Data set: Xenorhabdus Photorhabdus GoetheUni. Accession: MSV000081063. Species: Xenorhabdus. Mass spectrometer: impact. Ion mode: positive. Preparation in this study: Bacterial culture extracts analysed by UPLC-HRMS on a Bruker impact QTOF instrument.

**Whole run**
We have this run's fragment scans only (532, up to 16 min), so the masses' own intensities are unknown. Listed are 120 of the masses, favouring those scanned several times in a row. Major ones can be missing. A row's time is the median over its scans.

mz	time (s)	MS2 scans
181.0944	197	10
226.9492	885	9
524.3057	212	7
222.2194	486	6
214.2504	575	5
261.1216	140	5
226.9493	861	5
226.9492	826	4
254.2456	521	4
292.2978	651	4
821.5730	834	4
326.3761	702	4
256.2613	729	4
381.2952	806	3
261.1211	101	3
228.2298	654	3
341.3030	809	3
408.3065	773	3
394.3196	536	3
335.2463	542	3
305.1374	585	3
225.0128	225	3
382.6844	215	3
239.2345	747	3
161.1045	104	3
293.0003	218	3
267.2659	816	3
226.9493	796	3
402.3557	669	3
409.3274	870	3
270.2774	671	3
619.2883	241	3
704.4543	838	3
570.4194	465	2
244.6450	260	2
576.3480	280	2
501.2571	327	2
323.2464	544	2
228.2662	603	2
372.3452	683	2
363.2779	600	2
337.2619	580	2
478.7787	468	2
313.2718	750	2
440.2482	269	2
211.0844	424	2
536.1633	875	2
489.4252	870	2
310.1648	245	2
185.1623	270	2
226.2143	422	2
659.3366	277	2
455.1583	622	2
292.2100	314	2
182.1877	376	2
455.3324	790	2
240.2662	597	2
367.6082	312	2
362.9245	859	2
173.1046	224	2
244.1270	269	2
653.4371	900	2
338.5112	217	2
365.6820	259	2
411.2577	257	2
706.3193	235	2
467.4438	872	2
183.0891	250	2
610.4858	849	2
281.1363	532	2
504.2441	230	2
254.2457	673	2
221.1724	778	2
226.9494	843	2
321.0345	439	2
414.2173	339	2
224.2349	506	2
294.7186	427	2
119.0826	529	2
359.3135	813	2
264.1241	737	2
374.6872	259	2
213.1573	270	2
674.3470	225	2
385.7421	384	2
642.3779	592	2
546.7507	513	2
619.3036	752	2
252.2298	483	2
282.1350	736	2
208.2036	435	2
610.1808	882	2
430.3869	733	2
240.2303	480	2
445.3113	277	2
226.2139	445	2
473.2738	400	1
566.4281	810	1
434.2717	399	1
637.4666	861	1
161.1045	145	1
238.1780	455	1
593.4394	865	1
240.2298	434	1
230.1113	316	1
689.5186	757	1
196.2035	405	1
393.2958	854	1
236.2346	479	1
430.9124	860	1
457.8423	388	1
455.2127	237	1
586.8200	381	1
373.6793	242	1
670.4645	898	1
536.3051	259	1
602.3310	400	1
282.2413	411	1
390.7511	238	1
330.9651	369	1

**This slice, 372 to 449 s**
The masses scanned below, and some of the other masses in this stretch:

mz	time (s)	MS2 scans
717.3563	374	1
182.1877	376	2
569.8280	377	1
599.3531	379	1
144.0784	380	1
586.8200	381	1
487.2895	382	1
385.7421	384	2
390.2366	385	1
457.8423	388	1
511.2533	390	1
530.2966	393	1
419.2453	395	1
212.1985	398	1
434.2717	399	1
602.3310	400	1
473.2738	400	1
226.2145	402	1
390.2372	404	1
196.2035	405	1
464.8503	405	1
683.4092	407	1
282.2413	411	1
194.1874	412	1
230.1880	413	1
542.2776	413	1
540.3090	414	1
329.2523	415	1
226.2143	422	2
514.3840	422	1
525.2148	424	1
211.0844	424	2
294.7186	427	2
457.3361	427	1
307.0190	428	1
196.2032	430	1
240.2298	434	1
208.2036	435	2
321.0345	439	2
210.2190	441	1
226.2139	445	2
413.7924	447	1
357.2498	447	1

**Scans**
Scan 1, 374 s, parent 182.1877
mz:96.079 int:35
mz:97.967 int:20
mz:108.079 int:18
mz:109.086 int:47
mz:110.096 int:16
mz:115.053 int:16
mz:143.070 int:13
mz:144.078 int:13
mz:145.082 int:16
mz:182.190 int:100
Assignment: Not annotated.

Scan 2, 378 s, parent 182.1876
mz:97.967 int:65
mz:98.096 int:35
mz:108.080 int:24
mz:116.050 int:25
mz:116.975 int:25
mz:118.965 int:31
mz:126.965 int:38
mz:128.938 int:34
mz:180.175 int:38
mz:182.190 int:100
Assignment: Small ions: 98.096 C6H12N+.

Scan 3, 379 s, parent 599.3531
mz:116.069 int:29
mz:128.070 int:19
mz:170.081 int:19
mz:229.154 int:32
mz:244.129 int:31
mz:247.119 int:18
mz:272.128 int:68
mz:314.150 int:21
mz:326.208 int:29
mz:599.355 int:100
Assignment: Small ions: 116.069 C5H10NO2+.

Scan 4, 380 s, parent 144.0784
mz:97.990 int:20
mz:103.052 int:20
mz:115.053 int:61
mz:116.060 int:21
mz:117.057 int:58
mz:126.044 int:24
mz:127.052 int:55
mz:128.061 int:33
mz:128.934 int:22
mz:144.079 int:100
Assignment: Composition C10H10N+; not identified further. (p = 0.93). Class: Indoles and derivatives. A better scan would help confirm this.
Peaks:
- 144.079 = C10H10N+ precursor
- 127.052 = C10H7+ (NH3 lost)
- 115.053 = C9H7+ (CH3N lost)
- 103.052 = C8H7+ (C2H3N lost)

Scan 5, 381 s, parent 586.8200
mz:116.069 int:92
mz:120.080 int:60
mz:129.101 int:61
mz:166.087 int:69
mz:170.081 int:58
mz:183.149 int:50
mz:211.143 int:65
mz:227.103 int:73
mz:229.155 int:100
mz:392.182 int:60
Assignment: Small ions: 116.069 C5H10NO2+.

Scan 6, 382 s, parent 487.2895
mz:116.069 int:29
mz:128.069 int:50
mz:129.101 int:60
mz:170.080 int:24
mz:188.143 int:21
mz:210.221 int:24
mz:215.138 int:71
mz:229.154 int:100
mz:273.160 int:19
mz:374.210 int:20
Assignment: Likely formula C26H38N4O5 ([M+H]+, ion C26H39N4O5+). A better scan would help confirm this. (p = 0.72).
Peaks:
- 374.210 = C25H28NO2+
- 273.160 = C16H21N2O2+
- 215.138 = C10H19N2O3+
- 210.221 = C14H28N+
- 188.143 = C13H18N+
- 170.080 = C8H12NO3+
- 129.101 = C6H13N2O+
- 128.069 = C6H10NO2+
- 116.069 = C5H10NO2+

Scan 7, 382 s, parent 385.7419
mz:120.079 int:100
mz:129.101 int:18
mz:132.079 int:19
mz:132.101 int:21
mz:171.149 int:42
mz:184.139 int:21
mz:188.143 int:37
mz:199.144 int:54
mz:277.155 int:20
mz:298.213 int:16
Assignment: Small ions: 171.149 C9H19N2O+.

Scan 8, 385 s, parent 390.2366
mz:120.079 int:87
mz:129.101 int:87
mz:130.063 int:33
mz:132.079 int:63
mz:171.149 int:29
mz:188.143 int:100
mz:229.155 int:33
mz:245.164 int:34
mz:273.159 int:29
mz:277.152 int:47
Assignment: Best ion formula, uncertain: C21H32N3O4+. (p = 0.51).
Peaks:
- 277.152 = C15H21N2O3+ (C6H11NO lost)
- 273.159 = C16H21N2O2+ (C5H11NO2 lost)
- 245.164 = C15H21N2O+ (C6H11NO3 lost)
- 188.143 = C13H18N+
- 171.149 = C9H19N2O+
- 132.079 = C9H10N+
- 130.063 = C9H8N+
- 129.101 = C6H13N2O+
- 120.079 = C8H10N+

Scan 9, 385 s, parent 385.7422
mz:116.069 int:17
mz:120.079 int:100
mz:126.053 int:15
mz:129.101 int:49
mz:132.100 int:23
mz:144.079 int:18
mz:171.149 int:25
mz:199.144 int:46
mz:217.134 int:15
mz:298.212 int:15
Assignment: Small ions: 116.069 C5H10NO2+.

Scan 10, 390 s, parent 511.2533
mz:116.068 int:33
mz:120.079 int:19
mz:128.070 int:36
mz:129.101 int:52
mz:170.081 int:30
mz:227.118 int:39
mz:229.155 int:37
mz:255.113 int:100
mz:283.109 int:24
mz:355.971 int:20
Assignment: Likely formula C27H34N4O6 ([M+H]+, ion C27H35N4O6+). A better scan would help confirm this. (p = 0.90).
Peaks:
- 229.155 = C16H21O+
- 227.118 = C14H15N2O+
- 170.081 = C8H12NO3+
- 129.101 = C6H13N2O+
- 128.070 = C6H10NO2+
- 120.079 = C8H10N+

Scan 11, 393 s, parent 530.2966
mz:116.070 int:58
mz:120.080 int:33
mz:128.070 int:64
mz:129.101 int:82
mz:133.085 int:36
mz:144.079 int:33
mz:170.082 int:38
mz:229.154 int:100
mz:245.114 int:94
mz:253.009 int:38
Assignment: Small ions: 116.070 C5H10NO2+.

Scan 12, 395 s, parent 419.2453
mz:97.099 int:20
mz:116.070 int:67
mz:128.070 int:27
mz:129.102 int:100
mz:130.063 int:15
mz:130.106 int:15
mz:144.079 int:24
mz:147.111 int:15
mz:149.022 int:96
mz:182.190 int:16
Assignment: Small ions: 116.070 C5H10NO2+, 97.099 C7H13+.

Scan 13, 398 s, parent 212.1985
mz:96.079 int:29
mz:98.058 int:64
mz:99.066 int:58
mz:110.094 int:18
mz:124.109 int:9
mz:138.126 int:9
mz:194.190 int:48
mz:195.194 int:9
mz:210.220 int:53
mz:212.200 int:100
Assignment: No confident match or formula.

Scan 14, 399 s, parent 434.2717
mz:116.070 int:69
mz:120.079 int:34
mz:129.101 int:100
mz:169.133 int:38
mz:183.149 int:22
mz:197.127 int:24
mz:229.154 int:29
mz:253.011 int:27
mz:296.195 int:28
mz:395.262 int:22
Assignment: Small ions: 116.070 C5H10NO2+.

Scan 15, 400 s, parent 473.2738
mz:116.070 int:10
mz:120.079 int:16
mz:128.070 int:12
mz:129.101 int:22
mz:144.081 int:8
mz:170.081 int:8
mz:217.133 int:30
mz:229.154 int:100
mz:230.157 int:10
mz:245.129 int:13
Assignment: Likely formula C25H36N4O5 ([M+H]+, ion C25H37N4O5+). (p = 0.92). Class: Polypeptides.
Chance of each structure for C25H36N4O5 [M+H]+:
- 19% CCC(C)C(NC(=O)C1CCCN1C(=O)C(Cc1ccccc1)NC(=O)C1CCCN1)C(=O)O (in silico)
- 3% CC(C)CC(NC(=O)C1CCCN1C(=O)C(Cc1ccccc1)NC(=O)C1CCCN1)C(=O)O (in silico)
- 78% other
Peaks:
- 217.133 = C13H17N2O+
- 170.081 = C8H12NO3+
- 144.081 = C10H10N+
- 129.101 = C6H13N2O+
- 128.070 = C6H10NO2+
- 120.079 = C8H10N+
- 116.070 = C5H10NO2+

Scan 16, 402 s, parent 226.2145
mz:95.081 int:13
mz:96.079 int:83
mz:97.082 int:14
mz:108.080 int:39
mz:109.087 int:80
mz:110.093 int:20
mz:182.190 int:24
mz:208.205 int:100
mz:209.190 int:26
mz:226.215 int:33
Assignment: Likely formula C14H27NO ([M+H]+, ion C14H28NO+). (p = 0.75).
Peaks:
- 226.215 = C14H28NO+ precursor
- 209.190 = C14H25O+ (NH3 lost)
- 208.205 = C14H26N+ (H2O lost)
- 182.190 = C12H24N+ (C2H4O lost)
- 108.080 = C7H10N+
- 96.079 = C6H10N+ (C8H18O lost)

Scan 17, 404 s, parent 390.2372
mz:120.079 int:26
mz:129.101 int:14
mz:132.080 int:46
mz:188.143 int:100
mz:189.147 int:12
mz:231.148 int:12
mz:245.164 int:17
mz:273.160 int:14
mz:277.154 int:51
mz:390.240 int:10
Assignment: Best ion formula, uncertain: C21H32N3O4+. (p = 0.78).
Peaks:
- 273.160 = C16H21N2O2+ (C5H11NO2 lost)
- 245.164 = C15H21N2O+ (C6H11NO3 lost)
- 231.148 = C14H19N2O+ (C7H13NO3 lost)
- 188.143 = C13H18N+
- 132.080 = C9H10N+
- 129.101 = C6H13N2O+
- 120.079 = C8H10N+

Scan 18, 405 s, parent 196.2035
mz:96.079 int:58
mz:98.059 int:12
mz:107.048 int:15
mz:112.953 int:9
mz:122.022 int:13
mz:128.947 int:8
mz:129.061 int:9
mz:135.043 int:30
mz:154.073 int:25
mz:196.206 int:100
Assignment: No annotation.

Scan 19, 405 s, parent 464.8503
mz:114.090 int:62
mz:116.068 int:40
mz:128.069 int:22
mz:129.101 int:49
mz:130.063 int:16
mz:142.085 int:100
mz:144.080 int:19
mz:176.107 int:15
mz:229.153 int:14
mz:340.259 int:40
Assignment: Small ions: 144.080 C10H10N+, 116.068 C5H10NO2+.

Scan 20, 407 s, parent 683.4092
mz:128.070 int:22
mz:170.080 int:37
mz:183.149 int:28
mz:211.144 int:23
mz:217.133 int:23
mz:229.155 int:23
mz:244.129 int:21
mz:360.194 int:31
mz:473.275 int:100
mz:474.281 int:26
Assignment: Unassigned.

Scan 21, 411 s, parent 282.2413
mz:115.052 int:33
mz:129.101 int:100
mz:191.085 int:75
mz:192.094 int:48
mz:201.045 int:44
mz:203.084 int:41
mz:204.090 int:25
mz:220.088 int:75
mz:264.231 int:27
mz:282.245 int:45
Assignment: Best ion formula, uncertain: C17H32NO2+. Some main peaks are unassigned, so the spectrum may be mixed.

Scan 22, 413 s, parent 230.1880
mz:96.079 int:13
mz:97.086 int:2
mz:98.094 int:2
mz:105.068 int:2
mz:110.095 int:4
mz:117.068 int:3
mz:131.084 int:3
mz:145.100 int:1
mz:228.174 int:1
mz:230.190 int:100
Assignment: Best ion formula, uncertain: C16H24N+. (p = 0.74).
Peaks:
- 230.190 = C16H24N+ precursor
- 145.100 = C11H13+ (C5H11N lost)
- 131.084 = C10H11+ (C6H13N lost)
- 117.068 = C9H9+ (C7H15N lost)
- 110.095 = C7H12N+ (C9H12 lost)
- 105.068 = C8H9+ (C8H15N lost)
- 98.094 = C6H12N+ (C10H12 lost)
- 96.079 = C6H10N+ (C10H14 lost)

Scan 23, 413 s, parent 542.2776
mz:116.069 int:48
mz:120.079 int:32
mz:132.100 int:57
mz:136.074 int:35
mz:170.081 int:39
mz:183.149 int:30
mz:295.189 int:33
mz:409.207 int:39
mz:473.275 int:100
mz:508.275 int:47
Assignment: Small ions: 116.069 C5H10NO2+.

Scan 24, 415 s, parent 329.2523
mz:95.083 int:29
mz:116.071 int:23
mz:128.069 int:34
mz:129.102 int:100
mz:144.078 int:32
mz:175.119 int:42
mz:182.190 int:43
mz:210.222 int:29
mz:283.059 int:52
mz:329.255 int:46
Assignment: Likely formula C16H32N4O3 ([M+H]+, ion C16H33N4O3+). (p = 0.90). Class: Carboxylic acids and derivatives. A better scan would help confirm this.
Chance of each structure for C16H32N4O3 [M+H]+:
- 18% C10:0 N-Acyl Arginine, CCCCCCCCCC(=O)NC(CCCNC(=N)N)C(=O)O (in silico)
- 82% other
Peaks:
- 329.255 = C16H33N4O3+ precursor
- 210.222 = C14H28N+ (C2H5N3O3 lost)
- 182.190 = C12H24N+ (C4H9N3O3 lost)
- 144.078 = C10H10N+
- 129.102 = C6H13N2O+
- 128.069 = C6H10NO2+
- 116.071 = C5H10NO2+
- 95.083 = C7H11+

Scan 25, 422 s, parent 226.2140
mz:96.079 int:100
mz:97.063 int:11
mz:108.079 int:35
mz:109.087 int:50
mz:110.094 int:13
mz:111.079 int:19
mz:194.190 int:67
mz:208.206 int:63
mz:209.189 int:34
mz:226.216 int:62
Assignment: Best ion formula, uncertain: C14H28NO+. (p = 0.78).
Peaks:
- 226.216 = C14H28NO+ precursor
- 209.189 = C14H25O+ (NH3 lost)
- 208.206 = C14H26N+ (H2O lost)
- 194.190 = C13H24N+ (CH4O lost)
- 111.079 = C7H11O+ (C7H17N lost)
- 110.094 = C7H12N+ (C7H16O lost)
- 108.079 = C7H10N+
- 97.063 = C6H9O+ (C8H19N lost)
- 96.079 = C6H10N+ (C8H18O lost)

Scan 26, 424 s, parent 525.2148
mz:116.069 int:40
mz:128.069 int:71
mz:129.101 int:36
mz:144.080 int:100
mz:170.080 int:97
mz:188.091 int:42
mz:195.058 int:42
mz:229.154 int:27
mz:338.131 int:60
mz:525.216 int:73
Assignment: Likely formula C27H32N4O5S ([M+H]+, ion C27H33N4O5S+). (p = 0.75).
Peaks:
- 525.216 = C27H33N4O5S+ precursor
- 338.131 = C19H20N3OS+ (C8H13NO4 lost)
- 195.058 = C9H11N2OS+
- 188.091 = C8H14NO4+
- 170.080 = C8H12NO3+
- 144.080 = C10H10N+
- 129.101 = C6H13N2O+
- 128.069 = C6H10NO2+
- 116.069 = C5H10NO2+

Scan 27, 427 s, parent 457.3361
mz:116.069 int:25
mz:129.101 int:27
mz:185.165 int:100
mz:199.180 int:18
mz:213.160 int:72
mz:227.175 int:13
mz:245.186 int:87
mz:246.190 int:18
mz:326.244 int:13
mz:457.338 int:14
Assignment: Likely formula C23H44N4O5 ([M+H]+, ion C23H45N4O5+). (p = 0.95).
Peaks:
- 457.338 = C23H45N4O5+ precursor
- 199.180 = C11H23N2O+
- 185.165 = C10H21N2O+
- 129.101 = C6H13N2O+
- 116.069 = C5H10NO2+

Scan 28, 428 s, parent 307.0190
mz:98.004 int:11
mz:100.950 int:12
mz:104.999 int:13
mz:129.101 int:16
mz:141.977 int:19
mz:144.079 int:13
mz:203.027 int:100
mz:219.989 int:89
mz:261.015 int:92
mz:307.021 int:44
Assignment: Tentatively O=C(O)C1CSC(c2csc(-c3ccccc3O)n2)=N1 (C13H10N2O3S2, [M+H]+). (p = 0.68). Class: Carboxylic acids and derivatives.
Chance of each structure for C13H10N2O3S2 [M+H]+:
- 68% O=C(O)C1CSC(c2csc(-c3ccccc3O)n2)=N1
- 32% other
Peaks:
- 307.021 = C13H11N2O3S2+ precursor
- 261.015 = C12H9N2OS2+ (CH2O2 lost)
- 219.989 = C10H6NOS2+ (C3H5NO2 lost)
- 144.079 = C10H10N+ (C3HNO3S2 lost)
- 141.977 = C5H4NS2+ (C8H7NO3 lost)
- 104.999 = C3H5O2S+
- 100.950 = C3HS2+
- 98.004 = C4H4NS+

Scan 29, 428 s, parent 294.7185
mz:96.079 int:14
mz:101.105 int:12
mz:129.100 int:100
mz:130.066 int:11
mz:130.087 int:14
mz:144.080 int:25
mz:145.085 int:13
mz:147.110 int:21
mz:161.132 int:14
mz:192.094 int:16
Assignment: No annotation.

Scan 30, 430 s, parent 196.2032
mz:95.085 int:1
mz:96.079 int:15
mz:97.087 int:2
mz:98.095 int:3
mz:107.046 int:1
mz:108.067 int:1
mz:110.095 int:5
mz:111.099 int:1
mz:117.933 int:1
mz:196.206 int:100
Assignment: Best ion formula, uncertain: C13H26N+. (p = 0.66).
Chance of each structure for C13H25N [M+H]+:
- 11% CCCCCCCCC1=NCCCC1 (in silico)
- 9% 5-nonyl-3,4-dihydro-2H-pyrrole, CCCCCCCCCC1=NCCC1
- 80% other
Peaks:
- 196.206 = C13H26N+ precursor
- 110.095 = C7H12N+ (C6H14 lost)
- 98.095 = C6H12N+ (C7H14 lost)
- 96.079 = C6H10N+ (C7H16 lost)
- 95.085 = C7H11+ (C6H15N lost)

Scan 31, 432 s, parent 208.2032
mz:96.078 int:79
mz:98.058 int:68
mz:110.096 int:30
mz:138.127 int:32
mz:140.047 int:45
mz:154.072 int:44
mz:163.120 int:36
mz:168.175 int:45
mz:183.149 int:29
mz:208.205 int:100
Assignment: Composition C14H26N+; not identified further. A better scan would help confirm this. Some main peaks are unassigned, so the spectrum may be mixed.

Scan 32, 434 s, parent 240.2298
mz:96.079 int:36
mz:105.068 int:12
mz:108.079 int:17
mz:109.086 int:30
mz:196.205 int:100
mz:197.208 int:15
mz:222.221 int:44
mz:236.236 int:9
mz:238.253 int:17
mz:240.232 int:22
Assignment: Best ion formula, uncertain: C15H30NO+. (p = 0.83).
Peaks:
- 240.232 = C15H30NO+ precursor
- 222.221 = C15H28N+ (H2O lost)
- 196.205 = C13H26N+ (C2H4O lost)
- 108.079 = C7H10N+
- 105.068 = C8H9+
- 96.079 = C6H10N+ (C9H20O lost)

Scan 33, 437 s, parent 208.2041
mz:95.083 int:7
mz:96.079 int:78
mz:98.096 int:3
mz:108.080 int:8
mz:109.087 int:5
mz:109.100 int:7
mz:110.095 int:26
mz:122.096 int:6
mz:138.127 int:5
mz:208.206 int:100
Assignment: Tentatively Koreenceine A, CCCCCCCC=CC1=NCCCC1 or a related isomer (C14H25N, [M+H]+). A better scan would help confirm this. (p = 0.50).
Chance of each structure for C14H25N [M+H]+:
- 35% Koreenceine A, CCCCCCCC=CC1=NCCCC1
- 65% other
Peaks:
- 208.206 = C14H26N+ precursor
- 138.127 = C9H16N+ (C5H10 lost)
- 122.096 = C8H12N+ (C6H14 lost)
- 110.095 = C7H12N+ (C7H14 lost)
- 109.100 = C8H13+ (C6H13N lost)
- 108.080 = C7H10N+ (C7H16 lost)
- 98.096 = C6H12N+ (C8H14 lost)
- 96.079 = C6H10N+ (C8H16 lost)
- 95.083 = C7H11+ (C7H15N lost)

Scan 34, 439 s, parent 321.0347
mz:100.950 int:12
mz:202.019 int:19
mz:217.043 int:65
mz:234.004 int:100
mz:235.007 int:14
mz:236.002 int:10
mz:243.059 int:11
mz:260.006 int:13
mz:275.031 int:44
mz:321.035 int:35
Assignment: Likely formula C14H12N2O3S2 ([M+H]+, ion C14H13N2O3S2+). (p = 0.80).
Chance of each structure for C14H12N2O3S2 [M+H]+:
- 13% COc1ccccc1-c1nc(C2=NC(C(=O)O)CS2)cs1 (in silico)
- 87% other
Peaks:
- 321.035 = C14H13N2O3S2+ precursor
- 275.031 = C13H11N2OS2+ (CH2O2 lost)
- 243.059 = C13H11N2OS+ (CH2O2S lost)
- 234.004 = C11H8NOS2+ (C3H5NO2 lost)
- 100.950 = C3HS2+

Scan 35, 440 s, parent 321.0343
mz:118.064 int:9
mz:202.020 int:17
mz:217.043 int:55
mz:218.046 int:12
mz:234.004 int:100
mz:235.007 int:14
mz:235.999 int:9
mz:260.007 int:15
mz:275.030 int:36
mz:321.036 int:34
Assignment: Likely formula C14H12N2O3S2 ([M+H]+, ion C14H13N2O3S2+). (p = 0.79).
Chance of each structure for C14H12N2O3S2 [M+H]+:
- 13% COc1ccccc1-c1nc(C2=NC(C(=O)O)CS2)cs1 (in silico)
- 87% other
Peaks:
- 321.036 = C14H13N2O3S2+ precursor
- 275.030 = C13H11N2OS2+ (CH2O2 lost)
- 234.004 = C11H8NOS2+ (C3H5NO2 lost)
- 118.064 = C8H8N+

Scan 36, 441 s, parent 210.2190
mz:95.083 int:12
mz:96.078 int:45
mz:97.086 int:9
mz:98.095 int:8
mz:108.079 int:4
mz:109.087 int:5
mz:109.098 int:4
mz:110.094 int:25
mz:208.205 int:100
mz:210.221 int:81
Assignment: Best ion formula, uncertain: C14H28N+. A better scan would help confirm this.

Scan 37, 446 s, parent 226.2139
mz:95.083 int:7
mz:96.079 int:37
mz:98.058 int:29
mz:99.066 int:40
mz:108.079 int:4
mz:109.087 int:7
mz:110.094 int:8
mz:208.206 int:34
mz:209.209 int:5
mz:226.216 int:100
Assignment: Formula only (level 4): ion C14H28NO+; adduct uncertain.
Peaks:
- 226.216 = C14H28NO+ precursor
- 208.206 = C14H26N+ (H2O lost)
- 110.094 = C7H12N+ (C7H16O lost)
- 108.079 = C7H10N+
- 98.058 = C5H8NO+ (C9H20 lost)
- 96.079 = C6H10N+ (C8H18O lost)
- 95.083 = C7H11+ (C7H17NO lost)

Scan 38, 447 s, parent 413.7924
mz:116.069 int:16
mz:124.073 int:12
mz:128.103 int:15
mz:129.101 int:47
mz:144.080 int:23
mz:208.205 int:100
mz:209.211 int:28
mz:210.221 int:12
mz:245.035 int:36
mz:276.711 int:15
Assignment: Small ions: 116.069 C5H10NO2+.

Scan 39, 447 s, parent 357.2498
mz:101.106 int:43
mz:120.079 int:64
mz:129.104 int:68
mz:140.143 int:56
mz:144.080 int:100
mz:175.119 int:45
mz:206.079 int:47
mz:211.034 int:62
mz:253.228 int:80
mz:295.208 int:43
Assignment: Small ions: 140.143 C9H18N+, 101.106 C5H13N2+.

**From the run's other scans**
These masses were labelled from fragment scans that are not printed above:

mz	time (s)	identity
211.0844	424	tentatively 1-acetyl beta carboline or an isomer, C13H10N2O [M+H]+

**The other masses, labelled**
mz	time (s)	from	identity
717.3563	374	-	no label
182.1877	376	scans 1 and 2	no label
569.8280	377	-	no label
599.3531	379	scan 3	no label
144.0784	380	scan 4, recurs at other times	probably C10H10N+ (perhaps background, or a peak's tail)
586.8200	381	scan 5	no label
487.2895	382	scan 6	probably C26H38N4O5 [M+H]+
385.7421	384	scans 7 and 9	no label
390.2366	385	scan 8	tentatively C21H32N3O4+
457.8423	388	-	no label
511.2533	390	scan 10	probably C27H34N4O6 [M+H]+
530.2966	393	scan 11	no label
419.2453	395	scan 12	no label
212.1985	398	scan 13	no label
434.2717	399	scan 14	no label
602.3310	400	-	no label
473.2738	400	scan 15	probably C25H36N4O5 [M+H]+
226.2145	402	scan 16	probably C14H27NO [M+H]+
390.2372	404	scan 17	tentatively C21H32N3O4+
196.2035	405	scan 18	no label
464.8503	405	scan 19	no label
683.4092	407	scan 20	no label
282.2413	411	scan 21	tentatively C17H32NO2+ (the spectrum may be mixed)
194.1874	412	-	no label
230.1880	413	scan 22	tentatively C16H24N+
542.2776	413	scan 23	no label
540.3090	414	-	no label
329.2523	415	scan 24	probably C16H32N4O3 [M+H]+
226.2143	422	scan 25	tentatively C14H28NO+
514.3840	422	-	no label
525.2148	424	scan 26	probably C27H32N4O5S [M+H]+
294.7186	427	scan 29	no label
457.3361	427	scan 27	probably C23H44N4O5 [M+H]+
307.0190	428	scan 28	tentatively O=C(O)C1CSC(c2csc(-c3ccccc3O)n2)=N1, C13H10N2O3S2 [M+H]+
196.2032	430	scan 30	tentatively C13H26N+
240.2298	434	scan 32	tentatively C15H30NO+
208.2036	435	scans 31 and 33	tentatively Koreenceine A or an isomer, C14H25N [M+H]+
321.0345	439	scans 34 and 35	probably C14H12N2O3S2 [M+H]+
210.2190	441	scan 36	tentatively C14H28N+
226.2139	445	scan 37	C14H28NO+
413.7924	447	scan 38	no label
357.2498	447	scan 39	no label